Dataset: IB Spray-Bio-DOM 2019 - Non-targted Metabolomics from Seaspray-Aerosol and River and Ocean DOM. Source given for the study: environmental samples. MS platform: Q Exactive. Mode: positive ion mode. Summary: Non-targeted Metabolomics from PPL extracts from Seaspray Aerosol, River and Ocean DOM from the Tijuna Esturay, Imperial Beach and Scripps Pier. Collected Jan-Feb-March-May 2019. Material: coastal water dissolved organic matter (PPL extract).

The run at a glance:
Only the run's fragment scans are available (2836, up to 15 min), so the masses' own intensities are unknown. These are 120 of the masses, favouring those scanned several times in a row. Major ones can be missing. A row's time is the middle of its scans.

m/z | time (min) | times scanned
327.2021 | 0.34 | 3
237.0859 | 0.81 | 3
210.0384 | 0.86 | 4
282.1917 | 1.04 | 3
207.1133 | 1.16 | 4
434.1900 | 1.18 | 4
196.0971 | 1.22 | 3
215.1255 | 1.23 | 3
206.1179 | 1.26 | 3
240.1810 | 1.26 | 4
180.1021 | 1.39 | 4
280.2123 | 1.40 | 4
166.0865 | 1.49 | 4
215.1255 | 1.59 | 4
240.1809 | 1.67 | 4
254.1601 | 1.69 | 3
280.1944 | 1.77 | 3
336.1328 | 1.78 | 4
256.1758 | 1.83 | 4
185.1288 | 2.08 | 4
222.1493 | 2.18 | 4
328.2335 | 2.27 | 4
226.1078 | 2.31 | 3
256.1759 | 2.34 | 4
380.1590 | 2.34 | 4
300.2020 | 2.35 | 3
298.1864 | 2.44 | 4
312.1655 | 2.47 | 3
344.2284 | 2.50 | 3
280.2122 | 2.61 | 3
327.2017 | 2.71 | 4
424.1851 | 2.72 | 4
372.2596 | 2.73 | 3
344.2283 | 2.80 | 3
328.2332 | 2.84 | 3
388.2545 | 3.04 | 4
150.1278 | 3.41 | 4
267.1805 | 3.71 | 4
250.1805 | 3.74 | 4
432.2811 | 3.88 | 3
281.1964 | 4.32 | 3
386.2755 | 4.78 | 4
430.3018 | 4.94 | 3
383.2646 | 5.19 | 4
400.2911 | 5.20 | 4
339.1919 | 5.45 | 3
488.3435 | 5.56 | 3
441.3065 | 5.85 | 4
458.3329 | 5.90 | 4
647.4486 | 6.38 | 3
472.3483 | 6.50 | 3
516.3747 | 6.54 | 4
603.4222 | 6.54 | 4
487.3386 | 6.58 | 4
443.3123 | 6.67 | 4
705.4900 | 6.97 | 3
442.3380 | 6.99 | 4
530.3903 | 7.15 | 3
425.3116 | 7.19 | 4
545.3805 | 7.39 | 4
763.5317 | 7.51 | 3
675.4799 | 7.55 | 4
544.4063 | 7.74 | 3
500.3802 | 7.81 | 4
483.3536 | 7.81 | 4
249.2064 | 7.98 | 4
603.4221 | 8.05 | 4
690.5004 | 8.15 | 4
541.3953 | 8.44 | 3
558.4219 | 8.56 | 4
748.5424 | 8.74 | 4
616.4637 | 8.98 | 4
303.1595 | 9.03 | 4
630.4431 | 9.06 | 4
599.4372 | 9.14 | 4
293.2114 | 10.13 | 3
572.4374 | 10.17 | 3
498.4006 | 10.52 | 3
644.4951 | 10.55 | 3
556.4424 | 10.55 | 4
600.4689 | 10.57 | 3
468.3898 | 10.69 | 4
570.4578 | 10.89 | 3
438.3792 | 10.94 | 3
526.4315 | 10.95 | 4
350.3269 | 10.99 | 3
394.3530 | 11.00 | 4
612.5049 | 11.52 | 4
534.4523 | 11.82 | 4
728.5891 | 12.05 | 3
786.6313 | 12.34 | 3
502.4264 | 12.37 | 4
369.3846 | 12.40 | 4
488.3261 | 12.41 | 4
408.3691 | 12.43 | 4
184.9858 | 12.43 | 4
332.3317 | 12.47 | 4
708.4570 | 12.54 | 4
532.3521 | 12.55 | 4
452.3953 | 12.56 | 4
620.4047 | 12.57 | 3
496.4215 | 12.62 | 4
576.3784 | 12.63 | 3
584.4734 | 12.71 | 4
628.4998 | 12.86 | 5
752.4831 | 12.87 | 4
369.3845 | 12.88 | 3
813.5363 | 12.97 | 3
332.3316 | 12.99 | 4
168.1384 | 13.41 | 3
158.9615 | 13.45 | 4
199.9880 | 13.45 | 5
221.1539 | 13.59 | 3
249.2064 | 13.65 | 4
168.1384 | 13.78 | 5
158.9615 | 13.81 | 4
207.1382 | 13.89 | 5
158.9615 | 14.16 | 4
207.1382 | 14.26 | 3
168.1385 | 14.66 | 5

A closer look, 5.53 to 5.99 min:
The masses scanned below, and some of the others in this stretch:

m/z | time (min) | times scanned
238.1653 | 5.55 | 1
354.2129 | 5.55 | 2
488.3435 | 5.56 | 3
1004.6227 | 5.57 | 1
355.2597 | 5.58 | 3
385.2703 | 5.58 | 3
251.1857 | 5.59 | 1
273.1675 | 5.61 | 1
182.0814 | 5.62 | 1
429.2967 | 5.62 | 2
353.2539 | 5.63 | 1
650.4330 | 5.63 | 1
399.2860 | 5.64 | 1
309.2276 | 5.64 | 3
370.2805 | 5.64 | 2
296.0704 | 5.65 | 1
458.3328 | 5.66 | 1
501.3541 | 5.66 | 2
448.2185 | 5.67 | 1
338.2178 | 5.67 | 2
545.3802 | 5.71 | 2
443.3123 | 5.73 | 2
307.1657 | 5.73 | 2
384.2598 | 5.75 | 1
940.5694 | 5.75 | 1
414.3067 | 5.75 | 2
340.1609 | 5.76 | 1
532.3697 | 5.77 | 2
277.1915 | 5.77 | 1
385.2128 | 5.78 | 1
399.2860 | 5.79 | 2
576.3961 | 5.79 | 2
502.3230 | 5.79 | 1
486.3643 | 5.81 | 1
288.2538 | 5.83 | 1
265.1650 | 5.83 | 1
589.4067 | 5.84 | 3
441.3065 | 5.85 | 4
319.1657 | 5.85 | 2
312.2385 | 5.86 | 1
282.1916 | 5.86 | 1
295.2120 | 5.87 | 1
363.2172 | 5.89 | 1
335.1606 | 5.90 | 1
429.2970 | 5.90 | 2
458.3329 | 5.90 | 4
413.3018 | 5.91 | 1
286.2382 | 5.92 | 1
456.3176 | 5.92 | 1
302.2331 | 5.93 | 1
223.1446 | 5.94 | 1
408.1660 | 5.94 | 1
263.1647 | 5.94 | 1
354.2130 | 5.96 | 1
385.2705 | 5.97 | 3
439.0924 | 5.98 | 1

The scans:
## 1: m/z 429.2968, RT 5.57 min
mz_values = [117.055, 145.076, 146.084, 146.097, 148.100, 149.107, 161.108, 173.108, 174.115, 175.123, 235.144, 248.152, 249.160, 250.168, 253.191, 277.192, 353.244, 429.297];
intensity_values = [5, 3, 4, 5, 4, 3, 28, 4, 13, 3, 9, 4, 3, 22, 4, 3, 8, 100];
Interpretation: Small ions: 173.108 C11H13N2+, 161.108 C10H13N2+, 149.107 C9H13N2+, 146.097 C10H12N+, 145.076 C9H9N2+, 117.055 C5H9O3+. Formula candidates: C22H41N2O6+, score 0.20.

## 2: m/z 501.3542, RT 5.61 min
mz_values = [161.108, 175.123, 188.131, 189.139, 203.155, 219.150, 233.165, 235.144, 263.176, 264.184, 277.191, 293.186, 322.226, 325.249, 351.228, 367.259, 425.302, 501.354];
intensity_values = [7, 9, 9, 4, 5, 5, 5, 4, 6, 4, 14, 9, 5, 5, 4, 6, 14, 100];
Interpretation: Small ions: 161.108 C10H13N2+.

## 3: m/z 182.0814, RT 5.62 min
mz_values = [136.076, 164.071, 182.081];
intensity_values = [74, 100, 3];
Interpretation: Ion formula C9H12NO3+; adduct and structure open.
Peak assignments: 136.076 C8H10NO+; 164.071 C9H10NO2+; 182.081 precursor

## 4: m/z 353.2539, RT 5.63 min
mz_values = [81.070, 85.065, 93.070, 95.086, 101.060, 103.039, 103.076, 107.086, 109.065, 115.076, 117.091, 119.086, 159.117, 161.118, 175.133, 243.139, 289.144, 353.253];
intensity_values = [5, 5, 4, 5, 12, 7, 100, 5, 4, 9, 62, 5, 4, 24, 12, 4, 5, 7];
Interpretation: C17H37O7+; most likely C17H36O7 as [M+H]+. No structure assigned.
Peak assignments: 81.070 C6H9+; 85.065 C5H9O+; 93.070 C7H9+; 95.086 C7H11+; 101.060 C5H9O2+; 103.039 C4H7O3+; 103.076 C5H11O2+; 107.086 C8H11+; 109.065 C7H9O+; 115.076 C6H11O2+; 117.091 C6H13O2+; 119.086 C9H11+; 159.117 C12H15+; 161.118 C8H17O3+; 175.133 C9H19O3+; 353.253 precursor

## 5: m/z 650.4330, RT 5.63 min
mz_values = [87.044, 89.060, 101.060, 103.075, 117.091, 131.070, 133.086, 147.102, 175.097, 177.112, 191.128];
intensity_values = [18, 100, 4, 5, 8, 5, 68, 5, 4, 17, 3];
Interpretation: C29H64NO14+; most likely C29H60O14 as [M+NH4]+. No structure assigned. Likely class: Organooxygen compounds.
Peak assignments: 87.044 C4H7O2+; 89.060 C4H9O2+; 103.075 C5H11O2+; 117.091 C6H13O2+; 131.070 C6H11O3+; 147.102 C7H15O3+; 177.112 C8H17O4+

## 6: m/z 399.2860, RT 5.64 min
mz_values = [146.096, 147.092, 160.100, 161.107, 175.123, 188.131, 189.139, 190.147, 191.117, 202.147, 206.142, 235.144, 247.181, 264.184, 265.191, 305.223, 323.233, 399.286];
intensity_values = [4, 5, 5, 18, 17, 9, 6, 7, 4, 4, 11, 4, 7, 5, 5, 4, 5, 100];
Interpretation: Best formula C21H38N2O5 as [M+H]+; not identified further.
Peak assignments: 146.096 C10H12N+; 147.092 C9H11N2+; 160.100 C10H12N2+•; 161.107 C10H13N2+; 175.123 C11H15N2+; 188.131 C12H16N2+•; 189.139 C12H17N2+; 190.147 C12H18N2+•; 191.117 C11H15N2O+; 202.147 C13H18N2+•; 206.142 C12H18N2O+•; 264.184 C15H24N2O2+•; 265.191 C15H25N2O2+; 305.223 C18H29N2O2+; 323.233 C18H31N2O3+; 399.286 precursor

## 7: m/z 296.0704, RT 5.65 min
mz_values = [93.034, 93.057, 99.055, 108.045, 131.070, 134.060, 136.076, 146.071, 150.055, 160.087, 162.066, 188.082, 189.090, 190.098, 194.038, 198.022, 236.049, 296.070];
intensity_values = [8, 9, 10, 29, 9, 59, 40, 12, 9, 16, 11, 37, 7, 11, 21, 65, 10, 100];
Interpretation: Level 2: Acetyl-sulfamethoxazole | C12H13N3O4S | [M+H]+ | CC(=O)Nc1ccc(S(=O)(=O)Nc2cc(C)on2)cc1. Compound class: Benzenoids / Benzene and substituted derivatives.
Peak assignments: 93.034 C6H5O+; 93.057 C6H7N+•; 99.055 C4H7N2O+ from *Nc1cc(C)on1; 108.045 C6H6NO+; 134.060 C8H8NO+ from *c1ccc(NC(C)=O)cc1; 136.076 C8H10NO+ from *c1ccc(NC(C)=O)cc1; 146.071 C8H8N3+; 150.055 C8H8NO2+; 160.087 C9H10N3+; 162.066 C8H8N3O+; 188.082 C10H10N3O+; 189.090 C10H11N3O+•; 190.098 C10H12N3O+; 194.038 C8H8N3OS+; 198.022 C8H8NO3S+ from *S(=O)(=O)c1ccc(NC(C)=O)cc1; 236.049 C10H10N3O2S+; 296.070 precursor

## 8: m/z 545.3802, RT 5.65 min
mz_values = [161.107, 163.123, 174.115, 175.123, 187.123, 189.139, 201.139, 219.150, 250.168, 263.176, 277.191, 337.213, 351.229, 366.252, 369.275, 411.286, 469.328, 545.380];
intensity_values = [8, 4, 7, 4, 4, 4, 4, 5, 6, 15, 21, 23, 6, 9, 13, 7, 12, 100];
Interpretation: Small ions: 163.123 C10H15N2+, 161.107 C10H13N2+.

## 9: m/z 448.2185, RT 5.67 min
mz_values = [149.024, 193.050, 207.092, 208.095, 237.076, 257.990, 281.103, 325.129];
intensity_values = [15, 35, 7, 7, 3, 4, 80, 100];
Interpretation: Ion formula C20H34NO10+; adduct and structure open. Much of the strong signal is not assigned to this ion.

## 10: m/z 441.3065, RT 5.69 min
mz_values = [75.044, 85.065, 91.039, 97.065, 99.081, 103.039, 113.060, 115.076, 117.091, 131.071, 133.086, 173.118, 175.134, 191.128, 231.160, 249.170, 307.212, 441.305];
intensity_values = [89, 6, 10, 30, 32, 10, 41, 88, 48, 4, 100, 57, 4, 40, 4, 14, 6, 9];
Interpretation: C21H45O9+; most likely C21H44O9 as [M+H]+. No structure assigned. Likely class: Organooxygen compounds.
Peak assignments: 75.044 C3H7O2+; 85.065 C5H9O+; 91.039 C3H7O3+; 97.065 C6H9O+; 99.081 C6H11O+; 103.039 C4H7O3+; 113.060 C6H9O2+; 115.076 C6H11O2+; 117.091 C6H13O2+; 131.071 C6H11O3+; 173.118 C9H17O3+; 175.134 C9H19O3+; 191.128 C9H19O4+; 249.170 C12H25O5+; 307.212 C15H31O6+; 441.305 precursor

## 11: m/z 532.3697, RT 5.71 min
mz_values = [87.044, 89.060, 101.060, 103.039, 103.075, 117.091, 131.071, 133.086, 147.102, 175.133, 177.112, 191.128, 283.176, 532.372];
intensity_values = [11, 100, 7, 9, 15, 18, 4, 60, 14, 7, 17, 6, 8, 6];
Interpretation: C24H54NO11+; most likely C24H50O11 as [M+NH4]+. No structure assigned. Likely class: Organooxygen compounds.
Peak assignments: 87.044 C4H7O2+; 89.060 C4H9O2+; 101.060 C5H9O2+; 103.039 C4H7O3+; 103.075 C5H11O2+; 117.091 C6H13O2+; 131.071 C6H11O3+; 147.102 C7H15O3+; 175.133 C9H19O3+; 177.112 C8H17O4+; 191.128 C9H19O4+; 283.176 C12H27O7+; 532.372 precursor
Ranked candidates for C24H50O11 [M+NH4]+: COCCOCCOCCOCCOCCOCCOCCOCCOCCOCCOC(C)C, p=0.11; something else, p=0.89

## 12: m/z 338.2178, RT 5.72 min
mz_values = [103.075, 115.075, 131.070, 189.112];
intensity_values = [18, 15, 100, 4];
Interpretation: C15H32NO7+; most likely C15H28O7 as [M+NH4]+. No structure assigned.
Peak assignments: 103.075 C5H11O2+; 115.075 C6H11O2+; 131.070 C6H11O3+

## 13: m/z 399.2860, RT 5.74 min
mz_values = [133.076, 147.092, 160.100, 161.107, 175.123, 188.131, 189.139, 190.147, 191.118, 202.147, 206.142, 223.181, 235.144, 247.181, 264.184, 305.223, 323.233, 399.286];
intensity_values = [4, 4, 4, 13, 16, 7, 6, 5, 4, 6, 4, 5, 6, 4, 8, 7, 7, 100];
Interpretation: Small ions: 161.107 C10H13N2+, 147.092 C9H11N2+. Formula candidates: C21H39N2O5+, score 0.35.

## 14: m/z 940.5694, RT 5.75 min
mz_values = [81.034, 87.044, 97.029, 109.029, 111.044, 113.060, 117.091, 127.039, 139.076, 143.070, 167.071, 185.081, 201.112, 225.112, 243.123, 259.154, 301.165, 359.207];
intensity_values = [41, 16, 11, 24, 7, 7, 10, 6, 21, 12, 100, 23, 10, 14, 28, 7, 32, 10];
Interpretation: Small ions: 167.071 C9H11O3+, 143.070 C7H11O3+, 139.076 C8H11O2+, 127.039 C6H7O3+, 117.091 C6H13O2+, 113.060 C6H9O2+, 111.044 C6H7O2+, 109.029 C6H5O2+, 97.029 C5H5O2+, 87.044 C4H7O2+, 81.034 C5H5O+.

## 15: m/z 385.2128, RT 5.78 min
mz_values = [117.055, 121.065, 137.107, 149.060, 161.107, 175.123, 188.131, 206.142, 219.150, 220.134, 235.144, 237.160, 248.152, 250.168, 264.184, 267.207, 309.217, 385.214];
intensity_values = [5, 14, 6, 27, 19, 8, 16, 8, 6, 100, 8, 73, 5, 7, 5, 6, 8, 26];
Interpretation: Best ion formula, uncertain: C22H29N2O4+.
Peak assignments: 117.055 C5H9O3+; 121.065 C8H9O+; 137.107 C8H13N2+; 149.060 C9H9O2+; 161.107 C10H13N2+; 175.123 C11H15N2+; 188.131 C12H16N2+•; 219.150 C13H19N2O+; 220.134 C13H18NO2+; 235.144 C13H19N2O2+; 237.160 C13H21N2O2+; 385.214 precursor

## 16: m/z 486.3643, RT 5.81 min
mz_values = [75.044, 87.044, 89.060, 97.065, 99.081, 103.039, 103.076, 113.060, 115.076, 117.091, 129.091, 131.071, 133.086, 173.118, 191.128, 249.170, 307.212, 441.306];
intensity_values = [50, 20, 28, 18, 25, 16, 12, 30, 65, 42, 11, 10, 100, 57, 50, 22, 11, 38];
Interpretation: Best ion formula, uncertain: C23H52NO9+.
Peak assignments: 75.044 C3H7O2+; 87.044 C4H7O2+; 89.060 C4H9O2+; 97.065 C6H9O+; 99.081 C6H11O+; 103.039 C4H7O3+; 103.076 C5H11O2+; 113.060 C6H9O2+; 115.076 C6H11O2+; 117.091 C6H13O2+; 129.091 C7H13O2+; 131.071 C6H11O3+; 173.118 C9H17O3+; 191.128 C9H19O4+; 249.170 C12H25O5+; 441.306 C21H45O9+

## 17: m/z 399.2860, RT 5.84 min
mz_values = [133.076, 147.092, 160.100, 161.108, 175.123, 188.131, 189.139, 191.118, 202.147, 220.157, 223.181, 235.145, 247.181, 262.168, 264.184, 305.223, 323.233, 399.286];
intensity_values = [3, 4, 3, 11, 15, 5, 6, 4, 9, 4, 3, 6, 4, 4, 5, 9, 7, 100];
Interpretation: Small ions: 161.108 C10H13N2+, 147.092 C9H11N2+. Formula candidates: C21H39N2O5+, score 0.38.

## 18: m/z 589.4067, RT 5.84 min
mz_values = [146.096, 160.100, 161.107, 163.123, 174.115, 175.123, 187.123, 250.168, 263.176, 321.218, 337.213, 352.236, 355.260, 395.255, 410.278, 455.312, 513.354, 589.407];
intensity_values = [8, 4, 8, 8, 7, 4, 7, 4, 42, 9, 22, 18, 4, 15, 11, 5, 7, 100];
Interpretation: Small ions: 163.123 C10H15N2+, 161.107 C10H13N2+, 146.096 C10H12N+.

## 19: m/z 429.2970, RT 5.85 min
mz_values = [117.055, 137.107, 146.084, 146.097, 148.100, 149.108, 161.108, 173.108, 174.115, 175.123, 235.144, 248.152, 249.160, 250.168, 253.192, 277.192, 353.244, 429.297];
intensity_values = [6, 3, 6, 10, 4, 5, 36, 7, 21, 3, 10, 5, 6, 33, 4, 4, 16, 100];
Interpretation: Small ions: 173.108 C11H13N2+, 161.108 C10H13N2+, 149.108 C9H13N2+, 146.097 C10H12N+, 137.107 C8H13N2+, 117.055 C5H9O3+. Formula candidates: C22H41N2O6+, score 0.11.

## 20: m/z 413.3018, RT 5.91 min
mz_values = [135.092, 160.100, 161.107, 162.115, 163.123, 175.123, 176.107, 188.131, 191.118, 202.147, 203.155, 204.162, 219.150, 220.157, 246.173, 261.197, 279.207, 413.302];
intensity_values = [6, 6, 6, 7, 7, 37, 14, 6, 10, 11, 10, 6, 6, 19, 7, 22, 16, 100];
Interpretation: Formula candidates: C22H41N2O5+, score 0.88. The first would be C22H40N2O5 as [M+H]+. If C22H41N2O5+: fragments: 279.207 C16H27N2O2+, 219.150 C13H19N2O+, 203.155 C13H19N2+, 191.118 C11H15N2O+, 176.107 C11H14NO+, 175.123 C11H15N2+, 163.123 C10H15N2+, 161.107 C10H13N2+, 135.092 C8H11N2+.

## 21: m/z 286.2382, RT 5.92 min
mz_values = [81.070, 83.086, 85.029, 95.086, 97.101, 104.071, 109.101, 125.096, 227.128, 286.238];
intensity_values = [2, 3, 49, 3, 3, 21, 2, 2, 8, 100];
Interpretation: Formula candidates: C16H32NO3+, score 0.88. The first would be C16H31NO3 as [M+H]+. If C16H32NO3+: assigned ions: 109.101 C8H13+, 104.071 C4H10NO2+, 97.101 C7H13+, 95.086 C7H11+, 85.029 C4H5O2+, 83.086 C6H11+.

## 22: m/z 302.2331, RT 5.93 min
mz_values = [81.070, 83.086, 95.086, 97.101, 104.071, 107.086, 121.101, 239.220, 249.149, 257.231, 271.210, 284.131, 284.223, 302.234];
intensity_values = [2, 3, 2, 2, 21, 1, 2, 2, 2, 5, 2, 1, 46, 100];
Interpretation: [M+H]+ of C16H31NO4; a weak lead is 3-hydroxytetradecanoyl glycine, CCCCCCCCCCCC(O)CC(=O)NCC(=O)O or something close to it.
Peak assignments: 81.070 C6H9+; 83.086 C6H11+; 95.086 C7H11+; 104.071 C4H10NO2+; 284.223 C16H30NO3+; 302.234 precursor

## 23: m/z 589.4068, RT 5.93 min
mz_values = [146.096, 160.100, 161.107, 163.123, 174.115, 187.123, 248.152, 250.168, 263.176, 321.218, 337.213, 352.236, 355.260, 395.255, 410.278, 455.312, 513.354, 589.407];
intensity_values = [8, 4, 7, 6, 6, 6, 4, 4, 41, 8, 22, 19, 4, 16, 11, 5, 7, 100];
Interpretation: Small ions: 163.123 C10H15N2+, 161.107 C10H13N2+, 146.096 C10H12N+.

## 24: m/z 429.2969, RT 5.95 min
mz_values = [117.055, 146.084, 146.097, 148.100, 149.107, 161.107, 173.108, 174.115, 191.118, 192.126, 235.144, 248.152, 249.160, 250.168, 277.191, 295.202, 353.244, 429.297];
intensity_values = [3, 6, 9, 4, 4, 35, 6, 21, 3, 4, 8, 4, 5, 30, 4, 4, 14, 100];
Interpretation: Small ions: 173.108 C11H13N2+, 161.107 C10H13N2+, 149.107 C9H13N2+, 146.097 C10H12N+, 117.055 C5H9O3+. Formula candidates: C22H41N2O6+, score 0.44.

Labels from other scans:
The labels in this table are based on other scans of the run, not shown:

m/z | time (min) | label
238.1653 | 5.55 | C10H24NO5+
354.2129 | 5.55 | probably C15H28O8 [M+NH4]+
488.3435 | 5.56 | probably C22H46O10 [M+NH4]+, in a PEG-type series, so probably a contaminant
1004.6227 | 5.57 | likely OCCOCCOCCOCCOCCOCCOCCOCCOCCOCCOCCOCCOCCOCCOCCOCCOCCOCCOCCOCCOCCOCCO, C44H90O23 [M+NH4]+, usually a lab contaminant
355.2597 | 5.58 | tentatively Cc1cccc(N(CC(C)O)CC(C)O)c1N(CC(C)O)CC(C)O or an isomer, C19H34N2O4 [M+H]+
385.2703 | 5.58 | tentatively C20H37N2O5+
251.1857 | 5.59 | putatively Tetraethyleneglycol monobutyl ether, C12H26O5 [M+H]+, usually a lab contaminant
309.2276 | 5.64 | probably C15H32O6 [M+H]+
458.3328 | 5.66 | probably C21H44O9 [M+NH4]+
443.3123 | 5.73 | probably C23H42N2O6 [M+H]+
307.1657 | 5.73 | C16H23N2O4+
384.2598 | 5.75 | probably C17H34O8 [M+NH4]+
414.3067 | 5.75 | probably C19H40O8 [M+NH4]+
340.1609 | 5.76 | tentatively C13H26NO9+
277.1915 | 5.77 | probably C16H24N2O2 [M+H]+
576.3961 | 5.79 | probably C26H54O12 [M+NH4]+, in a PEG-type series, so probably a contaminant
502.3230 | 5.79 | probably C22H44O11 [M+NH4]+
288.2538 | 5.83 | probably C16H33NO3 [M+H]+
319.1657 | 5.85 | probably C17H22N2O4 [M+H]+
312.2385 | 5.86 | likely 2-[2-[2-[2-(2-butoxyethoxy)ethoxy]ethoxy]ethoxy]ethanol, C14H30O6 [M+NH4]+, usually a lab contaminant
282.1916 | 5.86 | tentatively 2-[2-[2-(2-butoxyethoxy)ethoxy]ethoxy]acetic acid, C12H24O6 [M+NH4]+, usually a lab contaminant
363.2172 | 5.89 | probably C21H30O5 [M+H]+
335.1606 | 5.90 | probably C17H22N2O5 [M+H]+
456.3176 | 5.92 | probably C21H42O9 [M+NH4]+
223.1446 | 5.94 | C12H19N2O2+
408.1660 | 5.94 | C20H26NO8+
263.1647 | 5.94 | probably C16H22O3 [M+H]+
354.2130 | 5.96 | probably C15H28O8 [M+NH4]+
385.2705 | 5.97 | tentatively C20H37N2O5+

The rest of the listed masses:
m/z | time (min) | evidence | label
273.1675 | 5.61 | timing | probably [M+Na]+ of the molecule that gives 251.1857 (putatively Tetraethyleneglycol monobutyl ether), usually a lab contaminant
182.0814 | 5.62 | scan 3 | C9H12NO3+
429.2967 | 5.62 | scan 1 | not assigned
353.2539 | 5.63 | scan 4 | probably C17H36O7 [M+H]+
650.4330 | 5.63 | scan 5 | probably C29H60O14 [M+NH4]+
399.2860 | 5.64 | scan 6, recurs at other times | probably C21H38N2O5 [M+H]+ (perhaps background, or a peak's tail)
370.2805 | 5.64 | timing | probably [M+NH4]+ of the molecule that gives 353.2539 (C17H36O7)
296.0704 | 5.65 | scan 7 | putatively Acetyl-sulfamethoxazole, C12H13N3O4S [M+H]+
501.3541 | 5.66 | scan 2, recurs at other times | not assigned (perhaps background, or a peak's tail)
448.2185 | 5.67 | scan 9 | probably C20H34NO10+ (the spectrum may be mixed)
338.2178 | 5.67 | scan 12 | probably C15H28O7 [M+NH4]+
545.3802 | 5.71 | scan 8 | not assigned
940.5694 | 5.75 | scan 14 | not assigned
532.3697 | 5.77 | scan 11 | probably C24H50O11 [M+NH4]+, in a PEG-type series, so probably a contaminant
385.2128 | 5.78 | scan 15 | tentatively C22H29N2O4+
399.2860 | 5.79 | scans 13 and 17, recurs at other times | not assigned (perhaps background, or a peak's tail)
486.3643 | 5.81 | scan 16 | tentatively C23H52NO9+
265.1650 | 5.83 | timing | probably [M+H]+ of the molecule that gives 282.1916 (C12H24O6), usually a lab contaminant
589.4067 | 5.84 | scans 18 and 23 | not assigned
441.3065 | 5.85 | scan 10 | probably C21H44O9 [M+H]+
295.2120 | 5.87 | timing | probably [M+H]+ of the molecule that gives 312.2385 (C14H30O6), usually a lab contaminant
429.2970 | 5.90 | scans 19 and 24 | not assigned
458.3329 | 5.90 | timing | probably [M+NH4]+ of the molecule that gives 441.3065 (C21H44O9)
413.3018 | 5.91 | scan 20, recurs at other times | not assigned (perhaps background, or a peak's tail)
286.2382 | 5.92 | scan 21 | not assigned
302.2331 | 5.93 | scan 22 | tentatively 3-hydroxytetradecanoyl glycine or an isomer, C16H31NO4 [M+H]+
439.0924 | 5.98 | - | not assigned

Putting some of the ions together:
- At 5.59 min, 2 masses probably come from one molecule, putatively Tetraethyleneglycol monobutyl ether (C12H26O5), usually a lab contaminant: 251.1857 [M+H]+ and 273.1675 [M+Na]+.
- At 5.63 min, 2 masses probably come from one molecule, C17H36O7: 353.2539 [M+H]+ and 370.2805 [M+NH4]+.
- At 5.85 min, 2 masses probably come from one molecule, C21H44O9: 441.3065 [M+H]+ and 458.3329 [M+NH4]+.
- At 5.86 min, 2 masses probably come from one molecule, likely 2-[2-[2-[2-(2-butoxyethoxy)ethoxy]ethoxy]ethoxy]ethanol (C14H30O6), usually a lab contaminant: 312.2385 [M+NH4]+ and 295.2120 [M+H]+.
- At 5.86 min, 2 masses probably come from one molecule, tentatively 2-[2-[2-(2-butoxyethoxy)ethoxy]ethoxy]acetic acid (C12H24O6), usually a lab contaminant: 282.1916 [M+NH4]+ and 265.1650 [M+H]+.